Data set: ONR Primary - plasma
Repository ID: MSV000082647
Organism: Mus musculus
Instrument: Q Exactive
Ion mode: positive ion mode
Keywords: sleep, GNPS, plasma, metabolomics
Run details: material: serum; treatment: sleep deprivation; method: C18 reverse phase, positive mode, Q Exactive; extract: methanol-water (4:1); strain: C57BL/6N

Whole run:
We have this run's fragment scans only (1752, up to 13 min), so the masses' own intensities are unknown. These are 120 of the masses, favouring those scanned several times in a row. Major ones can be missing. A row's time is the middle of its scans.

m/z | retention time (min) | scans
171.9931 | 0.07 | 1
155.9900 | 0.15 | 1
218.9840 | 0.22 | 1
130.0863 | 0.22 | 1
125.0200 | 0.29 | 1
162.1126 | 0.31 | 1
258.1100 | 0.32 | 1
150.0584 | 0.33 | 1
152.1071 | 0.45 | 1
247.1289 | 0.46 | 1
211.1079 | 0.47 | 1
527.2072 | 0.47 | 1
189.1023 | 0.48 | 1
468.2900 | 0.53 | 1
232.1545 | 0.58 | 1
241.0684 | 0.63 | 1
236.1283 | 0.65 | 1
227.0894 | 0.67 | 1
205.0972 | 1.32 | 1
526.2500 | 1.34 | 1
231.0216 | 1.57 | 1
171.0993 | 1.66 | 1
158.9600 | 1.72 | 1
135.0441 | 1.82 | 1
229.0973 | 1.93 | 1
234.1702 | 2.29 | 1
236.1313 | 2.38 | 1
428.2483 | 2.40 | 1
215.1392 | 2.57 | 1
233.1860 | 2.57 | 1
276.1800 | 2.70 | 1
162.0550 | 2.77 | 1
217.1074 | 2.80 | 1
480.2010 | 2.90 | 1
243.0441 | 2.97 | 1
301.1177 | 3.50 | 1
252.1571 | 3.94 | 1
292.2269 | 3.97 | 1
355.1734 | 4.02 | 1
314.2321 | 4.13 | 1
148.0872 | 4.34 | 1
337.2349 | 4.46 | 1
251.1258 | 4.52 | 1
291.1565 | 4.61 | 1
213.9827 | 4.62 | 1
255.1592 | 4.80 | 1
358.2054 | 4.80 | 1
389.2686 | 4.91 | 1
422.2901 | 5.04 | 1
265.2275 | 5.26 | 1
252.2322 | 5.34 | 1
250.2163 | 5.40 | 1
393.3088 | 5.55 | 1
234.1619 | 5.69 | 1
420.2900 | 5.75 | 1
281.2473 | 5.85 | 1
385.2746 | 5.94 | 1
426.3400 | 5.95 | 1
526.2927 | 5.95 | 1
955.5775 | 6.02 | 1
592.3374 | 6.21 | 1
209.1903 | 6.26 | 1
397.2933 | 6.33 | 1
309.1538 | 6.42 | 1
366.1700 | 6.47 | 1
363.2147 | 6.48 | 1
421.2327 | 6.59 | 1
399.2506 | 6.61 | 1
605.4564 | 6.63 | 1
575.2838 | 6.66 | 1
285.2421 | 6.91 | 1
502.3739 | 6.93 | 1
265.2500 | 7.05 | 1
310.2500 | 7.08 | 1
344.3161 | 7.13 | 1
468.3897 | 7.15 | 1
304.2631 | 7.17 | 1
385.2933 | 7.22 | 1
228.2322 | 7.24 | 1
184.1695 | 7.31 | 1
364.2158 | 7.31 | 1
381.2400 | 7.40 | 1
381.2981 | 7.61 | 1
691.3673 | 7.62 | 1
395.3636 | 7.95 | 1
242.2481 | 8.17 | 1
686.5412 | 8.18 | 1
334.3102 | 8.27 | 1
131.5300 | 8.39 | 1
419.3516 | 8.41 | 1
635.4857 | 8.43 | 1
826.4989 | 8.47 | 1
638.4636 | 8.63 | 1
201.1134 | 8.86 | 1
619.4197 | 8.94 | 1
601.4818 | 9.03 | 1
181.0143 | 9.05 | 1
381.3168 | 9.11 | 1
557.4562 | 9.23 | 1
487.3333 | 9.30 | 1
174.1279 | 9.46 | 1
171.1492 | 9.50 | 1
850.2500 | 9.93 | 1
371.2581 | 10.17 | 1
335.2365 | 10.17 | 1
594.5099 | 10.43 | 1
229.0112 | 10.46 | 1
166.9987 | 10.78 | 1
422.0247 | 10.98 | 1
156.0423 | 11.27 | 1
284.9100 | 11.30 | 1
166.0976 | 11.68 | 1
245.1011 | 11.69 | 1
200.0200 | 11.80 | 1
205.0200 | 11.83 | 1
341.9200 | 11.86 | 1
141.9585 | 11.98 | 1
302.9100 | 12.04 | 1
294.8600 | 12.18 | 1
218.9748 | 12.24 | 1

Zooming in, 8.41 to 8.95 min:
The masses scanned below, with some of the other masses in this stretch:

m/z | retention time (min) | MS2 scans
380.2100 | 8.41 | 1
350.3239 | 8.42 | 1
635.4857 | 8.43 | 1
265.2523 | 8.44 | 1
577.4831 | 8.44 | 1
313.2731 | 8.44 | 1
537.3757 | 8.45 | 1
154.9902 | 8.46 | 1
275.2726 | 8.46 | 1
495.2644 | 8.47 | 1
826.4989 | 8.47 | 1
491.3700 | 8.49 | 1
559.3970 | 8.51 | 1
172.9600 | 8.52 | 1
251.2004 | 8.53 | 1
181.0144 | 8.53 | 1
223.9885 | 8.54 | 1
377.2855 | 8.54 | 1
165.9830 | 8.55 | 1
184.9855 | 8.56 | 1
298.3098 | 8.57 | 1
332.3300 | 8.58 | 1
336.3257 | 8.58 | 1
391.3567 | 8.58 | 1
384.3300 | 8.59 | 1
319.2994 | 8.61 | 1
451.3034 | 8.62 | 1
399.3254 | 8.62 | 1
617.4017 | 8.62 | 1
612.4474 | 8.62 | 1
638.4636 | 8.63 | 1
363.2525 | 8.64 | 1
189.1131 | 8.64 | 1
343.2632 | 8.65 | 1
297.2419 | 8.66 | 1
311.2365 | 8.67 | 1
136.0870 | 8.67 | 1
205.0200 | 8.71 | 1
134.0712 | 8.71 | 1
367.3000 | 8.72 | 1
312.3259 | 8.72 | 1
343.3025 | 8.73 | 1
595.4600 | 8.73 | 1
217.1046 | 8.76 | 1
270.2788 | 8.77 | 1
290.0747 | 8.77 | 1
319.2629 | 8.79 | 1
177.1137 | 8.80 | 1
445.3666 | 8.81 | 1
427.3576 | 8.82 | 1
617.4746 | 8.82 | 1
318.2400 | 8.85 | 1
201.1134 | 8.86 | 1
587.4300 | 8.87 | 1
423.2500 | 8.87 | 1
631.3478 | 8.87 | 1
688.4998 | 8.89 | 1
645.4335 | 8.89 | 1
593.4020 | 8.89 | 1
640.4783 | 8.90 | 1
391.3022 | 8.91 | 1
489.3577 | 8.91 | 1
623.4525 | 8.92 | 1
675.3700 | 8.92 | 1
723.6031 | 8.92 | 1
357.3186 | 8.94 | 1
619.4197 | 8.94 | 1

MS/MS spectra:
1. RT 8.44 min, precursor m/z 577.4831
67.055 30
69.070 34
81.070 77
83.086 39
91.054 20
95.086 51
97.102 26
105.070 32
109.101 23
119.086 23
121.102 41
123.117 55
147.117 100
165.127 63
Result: Ion formula probably C36H65O5+. The call may need more than this one scan. Confidence 0.58.
Peak formulas, by exact mass:
- 67.055 = C5H7+
- 69.070 = C5H9+
- 81.070 = C6H9+
- 83.086 = C6H11+
- 91.054 = C7H7+
- 95.086 = C7H11+
- 97.102 = C7H13+
- 105.070 = C8H9+
- 109.101 = C8H13+
- 119.086 = C9H11+
- 121.102 = C9H13+
- 123.117 = C9H15+
- 147.117 = C11H15+
- 165.127 = C11H17O+

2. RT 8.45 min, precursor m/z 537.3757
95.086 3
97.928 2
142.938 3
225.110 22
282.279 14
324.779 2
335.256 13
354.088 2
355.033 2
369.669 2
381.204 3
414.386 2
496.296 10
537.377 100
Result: Ion formula probably C29H54NaO7+.
Peak formulas, by exact mass:
- 95.086 = C7H11+
- 225.110 = C10H18NaO4+
- 335.256 = C19H36NaO3+
- 537.377 = C29H54NaO7+ precursor

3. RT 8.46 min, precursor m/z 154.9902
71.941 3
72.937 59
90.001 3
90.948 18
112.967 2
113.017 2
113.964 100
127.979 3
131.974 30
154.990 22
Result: Reads as inorganic or metal-containing ion. Confidence 0.80.

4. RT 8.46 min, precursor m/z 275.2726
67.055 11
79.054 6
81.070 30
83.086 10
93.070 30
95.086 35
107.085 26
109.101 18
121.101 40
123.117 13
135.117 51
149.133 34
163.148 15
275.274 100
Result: Composition C20H35+; not identified further. Confidence 1.00.
Peak formulas, by exact mass:
- 67.055 = C5H7+
- 79.054 = C6H7+
- 81.070 = C6H9+
- 83.086 = C6H11+
- 93.070 = C7H9+
- 95.086 = C7H11+
- 107.085 = C8H11+
- 109.101 = C8H13+
- 121.101 = C9H13+
- 123.117 = C9H15+
- 135.117 = C10H15+
- 149.133 = C11H17+
- 163.148 = C12H19+
- 275.274 = C20H35+ precursor

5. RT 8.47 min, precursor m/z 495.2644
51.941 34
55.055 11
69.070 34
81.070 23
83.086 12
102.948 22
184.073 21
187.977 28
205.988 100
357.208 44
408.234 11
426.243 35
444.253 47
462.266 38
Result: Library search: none. No confident formula. Low-mass fragments fit 83.086 C6H11+, 81.070 C6H9+, 69.070 C5H9+, 55.055 C4H7+.

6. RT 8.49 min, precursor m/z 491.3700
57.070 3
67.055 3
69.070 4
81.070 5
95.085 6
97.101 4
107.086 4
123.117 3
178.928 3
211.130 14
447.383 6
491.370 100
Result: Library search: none. No confident formula. Low-mass fragments fit 123.117 C9H15+, 107.086 C8H11+, 97.101 C7H13+, 95.085 C7H11+, 81.070 C6H9+, 69.070 C5H9+, 67.055 C5H7+, 57.070 C4H9+.

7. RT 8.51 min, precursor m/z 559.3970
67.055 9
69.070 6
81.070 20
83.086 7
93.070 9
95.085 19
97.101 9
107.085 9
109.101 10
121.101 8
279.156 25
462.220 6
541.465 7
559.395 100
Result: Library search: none. Candidate ion formulas, none certain: C32H56NaO6+, score 0.12. Low-mass fragments fit 121.101 C9H13+, 109.101 C8H13+, 107.085 C8H11+, 97.101 C7H13+, 95.085 C7H11+, 93.070 C7H9+, 83.086 C6H11+, 81.070 C6H9+, 69.070 C5H9+, 67.055 C5H7+.

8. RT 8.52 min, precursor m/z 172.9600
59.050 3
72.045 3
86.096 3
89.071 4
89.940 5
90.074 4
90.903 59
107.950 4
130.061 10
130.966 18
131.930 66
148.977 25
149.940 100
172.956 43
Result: Reads as inorganic or metal-containing ion. Confidence 0.80.

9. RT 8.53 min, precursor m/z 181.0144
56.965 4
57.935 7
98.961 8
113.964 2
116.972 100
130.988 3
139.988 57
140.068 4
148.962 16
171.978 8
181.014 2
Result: Reads as inorganic or metal-containing ion. Confidence 0.80.

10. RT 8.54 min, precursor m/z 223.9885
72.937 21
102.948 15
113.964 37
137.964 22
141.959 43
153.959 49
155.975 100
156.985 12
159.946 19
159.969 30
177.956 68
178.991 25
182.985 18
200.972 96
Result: Reads as inorganic or metal-containing ion. Confidence 0.80.

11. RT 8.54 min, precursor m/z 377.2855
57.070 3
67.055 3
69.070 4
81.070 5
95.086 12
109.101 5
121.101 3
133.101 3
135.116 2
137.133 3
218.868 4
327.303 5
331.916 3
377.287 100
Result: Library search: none. No confident formula. Low-mass fragments fit 137.133 C10H17+, 135.116 C10H15+, 133.101 C10H13+, 121.101 C9H13+, 109.101 C8H13+, 95.086 C7H11+, 81.070 C6H9+, 69.070 C5H9+, 67.055 C5H7+, 57.070 C4H9+.

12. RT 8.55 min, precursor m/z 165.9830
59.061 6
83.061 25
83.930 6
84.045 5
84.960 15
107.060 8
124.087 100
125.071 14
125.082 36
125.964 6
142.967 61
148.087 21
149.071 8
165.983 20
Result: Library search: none. No confident formula.

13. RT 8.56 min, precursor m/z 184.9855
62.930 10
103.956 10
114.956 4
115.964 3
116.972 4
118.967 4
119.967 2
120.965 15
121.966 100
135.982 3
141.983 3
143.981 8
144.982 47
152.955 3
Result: Reads as inorganic or metal-containing ion. Confidence 0.80.

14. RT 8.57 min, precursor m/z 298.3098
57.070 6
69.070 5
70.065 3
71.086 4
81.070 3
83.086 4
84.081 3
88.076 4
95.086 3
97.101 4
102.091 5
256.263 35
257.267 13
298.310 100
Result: Likely formula C19H39NO ([M+H]+, ion C19H40NO+). Confidence 0.91. Class: Fatty Acyls.
Peak formulas, by exact mass:
- 57.070 = C4H9+
- 69.070 = C5H9+
- 70.065 = C4H8N+
- 71.086 = C5H11+
- 81.070 = C6H9+
- 83.086 = C6H11+
- 84.081 = C5H10N+
- 88.076 = C4H10NO+
- 95.086 = C7H11+
- 97.101 = C7H13+
- 102.091 = C5H12NO+
- 256.263 = C16H34NO+
- 298.310 = C19H40NO+ precursor

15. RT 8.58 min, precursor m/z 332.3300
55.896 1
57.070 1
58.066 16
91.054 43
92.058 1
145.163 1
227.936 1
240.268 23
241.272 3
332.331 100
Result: [M]+ of C23H42N; a weak lead is Benzyl-dimethyl-tetradecylammonium, CCCCCCCCCCCCCC[N+](C)(C)Cc1ccccc1 or something close to it. Confidence 0.53. Class: Benzene and substituted derivatives.
Peak formulas, by exact mass:
- 58.066 = C3H8N+
- 91.054 = C7H7+
- 240.268 = C16H34N+
- 332.331 = C23H42N+ precursor

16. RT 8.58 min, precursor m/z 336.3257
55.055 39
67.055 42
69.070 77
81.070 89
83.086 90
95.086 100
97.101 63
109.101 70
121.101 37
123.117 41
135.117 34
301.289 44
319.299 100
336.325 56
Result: A weak lead: FA 22:2 amide, C22H41NO, [M+H]+. Confidence 0.92.
Peak formulas, by exact mass:
- 55.055 = C4H7+
- 67.055 = C5H7+
- 69.070 = C5H9+
- 81.070 = C6H9+
- 83.086 = C6H11+
- 95.086 = C7H11+
- 97.101 = C7H13+
- 109.101 = C8H13+
- 121.101 = C9H13+
- 123.117 = C9H15+
- 135.117 = C10H15+
- 301.289 = C22H37+
- 319.299 = C22H39O+
- 336.325 = C22H42NO+ precursor

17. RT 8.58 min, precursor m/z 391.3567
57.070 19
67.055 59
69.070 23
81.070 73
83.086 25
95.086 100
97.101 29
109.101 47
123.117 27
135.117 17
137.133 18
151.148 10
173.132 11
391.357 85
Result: Likely formula C26H46O2 ([M+H]+, ion C26H47O2+). Confidence 0.89. Class: Fatty Acyls.
Peak formulas, by exact mass:
- 57.070 = C4H9+
- 67.055 = C5H7+
- 69.070 = C5H9+
- 81.070 = C6H9+
- 83.086 = C6H11+
- 95.086 = C7H11+
- 97.101 = C7H13+
- 109.101 = C8H13+
- 123.117 = C9H15+
- 135.117 = C10H15+
- 137.133 = C10H17+
- 151.148 = C11H19+
- 173.132 = C13H17+
- 391.357 = C26H47O2+ precursor

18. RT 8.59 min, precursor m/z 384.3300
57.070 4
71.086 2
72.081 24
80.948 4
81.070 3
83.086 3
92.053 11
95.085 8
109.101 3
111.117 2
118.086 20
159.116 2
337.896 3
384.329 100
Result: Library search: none. No confident formula. Low-mass fragments fit 118.086 C5H12NO2+, 111.117 C8H15+, 109.101 C8H13+, 95.085 C7H11+, 83.086 C6H11+, 81.070 C6H9+, 72.081 C4H10N+, 71.086 C5H11+, 57.070 C4H9+.

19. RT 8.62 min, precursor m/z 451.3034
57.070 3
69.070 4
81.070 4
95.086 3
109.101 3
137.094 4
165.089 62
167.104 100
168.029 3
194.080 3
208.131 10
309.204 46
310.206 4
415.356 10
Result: Ion formula probably C24H44NaO6+. Confidence 0.71.
Peak formulas, by exact mass:
- 137.094 = C7H14NaO+
- 165.089 = C8H14NaO2+
- 167.104 = C8H16NaO2+
- 309.204 = C16H30NaO4+

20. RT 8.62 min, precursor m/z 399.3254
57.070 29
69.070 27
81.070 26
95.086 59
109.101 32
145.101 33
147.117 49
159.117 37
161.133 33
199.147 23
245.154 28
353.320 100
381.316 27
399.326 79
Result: Composition C27H43O2+; not identified further. Confidence 1.00.
Peak formulas, by exact mass:
- 57.070 = C4H9+
- 69.070 = C5H9+
- 81.070 = C6H9+
- 95.086 = C7H11+
- 109.101 = C8H13+
- 145.101 = C11H13+
- 147.117 = C11H15+
- 159.117 = C12H15+
- 161.133 = C12H17+
- 245.154 = C16H21O2+
- 353.320 = C26H41+
- 381.316 = C27H41O+
- 399.326 = C27H43O2+ precursor

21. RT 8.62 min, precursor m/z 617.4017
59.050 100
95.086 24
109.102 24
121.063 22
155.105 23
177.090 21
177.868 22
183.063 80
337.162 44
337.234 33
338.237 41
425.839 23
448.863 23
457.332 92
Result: Ion formula probably C34H58NaO8+. This ion alone may not settle the call. Confidence 0.76.
Peak formulas, by exact mass:
- 59.050 = C3H7O+
- 95.086 = C7H11+
- 109.102 = C8H13+
- 121.063 = C6H10NaO+
- 177.090 = C9H14NaO2+
- 183.063 = C7H12NaO4+
- 337.162 = C16H26NaO6+
- 337.234 = C18H34NaO4+
- 457.332 = C29H45O4+

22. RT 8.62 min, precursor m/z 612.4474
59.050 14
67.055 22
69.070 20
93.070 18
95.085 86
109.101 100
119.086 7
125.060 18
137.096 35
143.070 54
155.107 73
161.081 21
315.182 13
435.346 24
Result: Ion formula probably C34H62NO8+. Confidence 0.78.
Peak formulas, by exact mass:
- 59.050 = C3H7O+
- 67.055 = C5H7+
- 69.070 = C5H9+
- 93.070 = C7H9+
- 95.085 = C7H11+
- 109.101 = C8H13+
- 119.086 = C9H11+
- 125.060 = C7H9O2+
- 137.096 = C9H13O+
- 143.070 = C7H11O3+
- 155.107 = C9H15O2+
- 161.081 = C7H13O4+
- 315.182 = C19H25NO3+•
- 435.346 = C27H47O4+

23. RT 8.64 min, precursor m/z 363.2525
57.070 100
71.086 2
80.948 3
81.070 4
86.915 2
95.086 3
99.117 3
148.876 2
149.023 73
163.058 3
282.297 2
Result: Composition C22H35O4+; not identified further. Confidence 1.00. Class: Benzene and substituted derivatives.
Peak formulas, by exact mass:
- 57.070 = C4H9+
- 81.070 = C6H9+
- 149.023 = C8H5O3+

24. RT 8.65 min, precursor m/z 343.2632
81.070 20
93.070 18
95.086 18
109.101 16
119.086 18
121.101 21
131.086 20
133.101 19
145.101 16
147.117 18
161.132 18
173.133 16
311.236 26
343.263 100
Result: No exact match. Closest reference: FA 22:6 ([M+H]+ 329.2475), shifted by +14.0157 (+CH2). So [M+H]+ of C23H34O2. Likely change: one more CH2 (methylated form or homolog). The formula is firmer than the structure.
Peak formulas, by exact mass:
- 81.070 = C6H9+
- 93.070 = C7H9+
- 95.086 = C7H11+
- 109.101 = C8H13+
- 119.086 = C9H11+
- 121.101 = C9H13+
- 131.086 = C10H11+
- 133.101 = C10H13+
- 145.101 = C11H13+
- 147.117 = C11H15+
- 161.132 = C12H17+
- 173.133 = C13H17+
- 311.236 = C22H31O+
- 343.263 = C23H35O2+ precursor

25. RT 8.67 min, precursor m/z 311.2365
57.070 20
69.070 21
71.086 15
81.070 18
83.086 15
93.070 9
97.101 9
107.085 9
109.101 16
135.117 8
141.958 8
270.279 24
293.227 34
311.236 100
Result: Composition C22H31O+; not identified further. Confidence 0.97.
Peak formulas, by exact mass:
- 57.070 = C4H9+
- 69.070 = C5H9+
- 71.086 = C5H11+
- 81.070 = C6H9+
- 83.086 = C6H11+
- 93.070 = C7H9+
- 97.101 = C7H13+
- 107.085 = C8H11+
- 109.101 = C8H13+
- 135.117 = C10H15+
- 293.227 = C22H29+
- 311.236 = C22H31O+ precursor

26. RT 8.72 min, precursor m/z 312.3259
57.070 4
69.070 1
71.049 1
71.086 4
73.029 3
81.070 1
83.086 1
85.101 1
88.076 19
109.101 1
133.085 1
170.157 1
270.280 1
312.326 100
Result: Likely formula C20H41NO ([M+H]+, ion C20H42NO+). Confidence 0.96.
Possible structures for C20H41NO [M+H]+ (probability):
- N-hexadecylbutanamide, CCCCCCCCCCCCCCCCNC(=O)CCC, p=0.35
- N-hexadecyl-2-methylpropanamide, CCCCCCCCCCCCCCCCNC(=O)C(C)C, p=0.04
- not listed, p=0.61
Peak formulas, by exact mass:
- 57.070 = C4H9+
- 69.070 = C5H9+
- 71.049 = C4H7O+
- 71.086 = C5H11+
- 81.070 = C6H9+
- 83.086 = C6H11+
- 85.101 = C6H13+
- 88.076 = C4H10NO+
- 109.101 = C8H13+
- 270.280 = C17H36NO+
- 312.326 = C20H42NO+ precursor

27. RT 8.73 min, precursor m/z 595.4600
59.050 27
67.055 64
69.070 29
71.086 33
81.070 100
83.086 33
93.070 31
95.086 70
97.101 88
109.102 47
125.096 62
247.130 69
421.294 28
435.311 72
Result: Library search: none. No confident formula. Low-mass fragments fit 125.096 C8H13O+, 109.102 C8H13+, 97.101 C7H13+, 95.086 C7H11+, 93.070 C7H9+, 83.086 C6H11+, 81.070 C6H9+, 71.086 C5H11+, 69.070 C5H9+, 67.055 C5H7+, 59.050 C3H7O+.

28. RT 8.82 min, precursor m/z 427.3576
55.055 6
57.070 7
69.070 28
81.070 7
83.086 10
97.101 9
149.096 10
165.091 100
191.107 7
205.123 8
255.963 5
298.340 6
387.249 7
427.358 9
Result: Composition C29H47O2+; not identified further. Confidence 0.99. Class: Prenol lipids.
Peak formulas, by exact mass:
- 55.055 = C4H7+
- 57.070 = C4H9+
- 69.070 = C5H9+
- 81.070 = C6H9+
- 83.086 = C6H11+
- 97.101 = C7H13+
- 149.096 = C10H13O+
- 165.091 = C10H13O2+
- 191.107 = C12H15O2+
- 205.123 = C13H17O2+
- 427.358 = C29H47O2+ precursor

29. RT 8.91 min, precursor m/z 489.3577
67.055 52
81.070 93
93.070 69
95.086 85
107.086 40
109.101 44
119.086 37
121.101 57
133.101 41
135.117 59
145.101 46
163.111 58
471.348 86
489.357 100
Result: Composition C30H49O5+; not identified further. Confidence 1.00.
Peak formulas, by exact mass:
- 67.055 = C5H7+
- 81.070 = C6H9+
- 93.070 = C7H9+
- 95.086 = C7H11+
- 107.086 = C8H11+
- 109.101 = C8H13+
- 119.086 = C9H11+
- 121.101 = C9H13+
- 133.101 = C10H13+
- 135.117 = C10H15+
- 145.101 = C11H13+
- 163.111 = C11H15O+
- 471.348 = C30H47O4+
- 489.357 = C30H49O5+ precursor

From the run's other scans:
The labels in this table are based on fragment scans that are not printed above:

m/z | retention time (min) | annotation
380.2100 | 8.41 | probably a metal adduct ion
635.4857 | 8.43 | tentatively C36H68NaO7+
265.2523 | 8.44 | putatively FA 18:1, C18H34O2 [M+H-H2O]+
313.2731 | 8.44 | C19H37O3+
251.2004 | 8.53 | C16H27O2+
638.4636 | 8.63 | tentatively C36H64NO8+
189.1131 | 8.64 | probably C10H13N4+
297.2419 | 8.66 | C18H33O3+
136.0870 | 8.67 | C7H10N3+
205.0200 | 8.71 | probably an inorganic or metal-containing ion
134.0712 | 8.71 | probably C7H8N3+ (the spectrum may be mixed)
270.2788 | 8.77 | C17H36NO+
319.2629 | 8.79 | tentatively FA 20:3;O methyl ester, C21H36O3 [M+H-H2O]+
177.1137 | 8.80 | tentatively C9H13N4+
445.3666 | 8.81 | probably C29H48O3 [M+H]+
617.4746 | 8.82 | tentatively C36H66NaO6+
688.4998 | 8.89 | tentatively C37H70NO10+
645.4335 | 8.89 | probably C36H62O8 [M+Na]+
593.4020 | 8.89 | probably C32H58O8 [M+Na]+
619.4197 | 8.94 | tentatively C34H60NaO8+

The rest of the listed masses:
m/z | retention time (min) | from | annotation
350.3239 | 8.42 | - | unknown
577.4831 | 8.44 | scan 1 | tentatively C36H65O5+
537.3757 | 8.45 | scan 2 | tentatively C29H54NaO7+
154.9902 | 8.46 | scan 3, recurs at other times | probably an inorganic or metal-containing ion (perhaps background, or a peak's tail)
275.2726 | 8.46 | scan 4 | C20H35+
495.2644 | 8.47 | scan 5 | unknown
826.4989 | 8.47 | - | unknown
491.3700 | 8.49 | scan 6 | unknown
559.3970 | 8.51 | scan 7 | unknown
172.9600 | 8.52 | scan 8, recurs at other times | probably an inorganic or metal-containing ion (perhaps background, or a peak's tail)
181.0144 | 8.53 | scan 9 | probably an inorganic or metal-containing ion
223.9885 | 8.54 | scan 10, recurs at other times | probably an inorganic or metal-containing ion (perhaps background, or a peak's tail)
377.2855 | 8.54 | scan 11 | unknown
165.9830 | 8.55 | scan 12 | unknown
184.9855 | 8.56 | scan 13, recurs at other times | probably an inorganic or metal-containing ion (perhaps background, or a peak's tail)
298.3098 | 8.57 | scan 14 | probably C19H39NO [M+H]+
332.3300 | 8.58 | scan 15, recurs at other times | tentatively Benzyl-dimethyl-tetradecylammonium or an isomer, C23H42N [M]+, usually a lab contaminant (perhaps background, or a peak's tail)
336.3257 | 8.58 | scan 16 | tentatively FA 22:2 amide, C22H41NO [M+H]+, usually a lab contaminant
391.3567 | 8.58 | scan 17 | probably C26H46O2 [M+H]+
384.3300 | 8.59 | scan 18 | unknown
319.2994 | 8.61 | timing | probably [M+H-NH3]+ of the molecule that gives 336.3257 (tentatively FA 22:2 amide), usually a lab contaminant
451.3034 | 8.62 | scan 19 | tentatively C24H44NaO6+
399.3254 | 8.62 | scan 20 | C27H43O2+
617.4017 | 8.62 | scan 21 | tentatively C34H58NaO8+
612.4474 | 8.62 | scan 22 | tentatively C34H62NO8+
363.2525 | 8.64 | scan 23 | C22H35O4+
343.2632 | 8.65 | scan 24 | probably C23H34O2 [M+H]+
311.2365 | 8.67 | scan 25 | C22H31O+
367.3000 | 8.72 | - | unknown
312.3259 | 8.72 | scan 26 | probably C20H41NO [M+H]+
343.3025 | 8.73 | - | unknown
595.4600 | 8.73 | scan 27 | unknown
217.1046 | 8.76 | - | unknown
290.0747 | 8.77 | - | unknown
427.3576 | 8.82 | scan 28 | C29H47O2+
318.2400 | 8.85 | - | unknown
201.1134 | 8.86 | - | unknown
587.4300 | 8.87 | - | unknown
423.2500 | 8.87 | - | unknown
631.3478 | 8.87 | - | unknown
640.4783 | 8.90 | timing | probably [M+NH4]+ of the molecule that gives 645.4335 (C36H62O8)
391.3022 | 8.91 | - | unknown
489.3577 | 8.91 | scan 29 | C30H49O5+
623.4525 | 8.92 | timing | probably [M+H]+ of the molecule that gives 645.4335 (C36H62O8)
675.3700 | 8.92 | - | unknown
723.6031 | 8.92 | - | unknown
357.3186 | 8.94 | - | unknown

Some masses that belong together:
- At 8.58 min, 2 masses probably come from one molecule, tentatively FA 22:2 amide (C22H41NO), usually a lab contaminant: 336.3257 [M+H]+ and 319.2994 [M+H-NH3]+.
- At 8.89 min, 3 masses probably come from one molecule, C36H62O8: 645.4335 [M+Na]+, 623.4525 [M+H]+ and 640.4783 [M+NH4]+.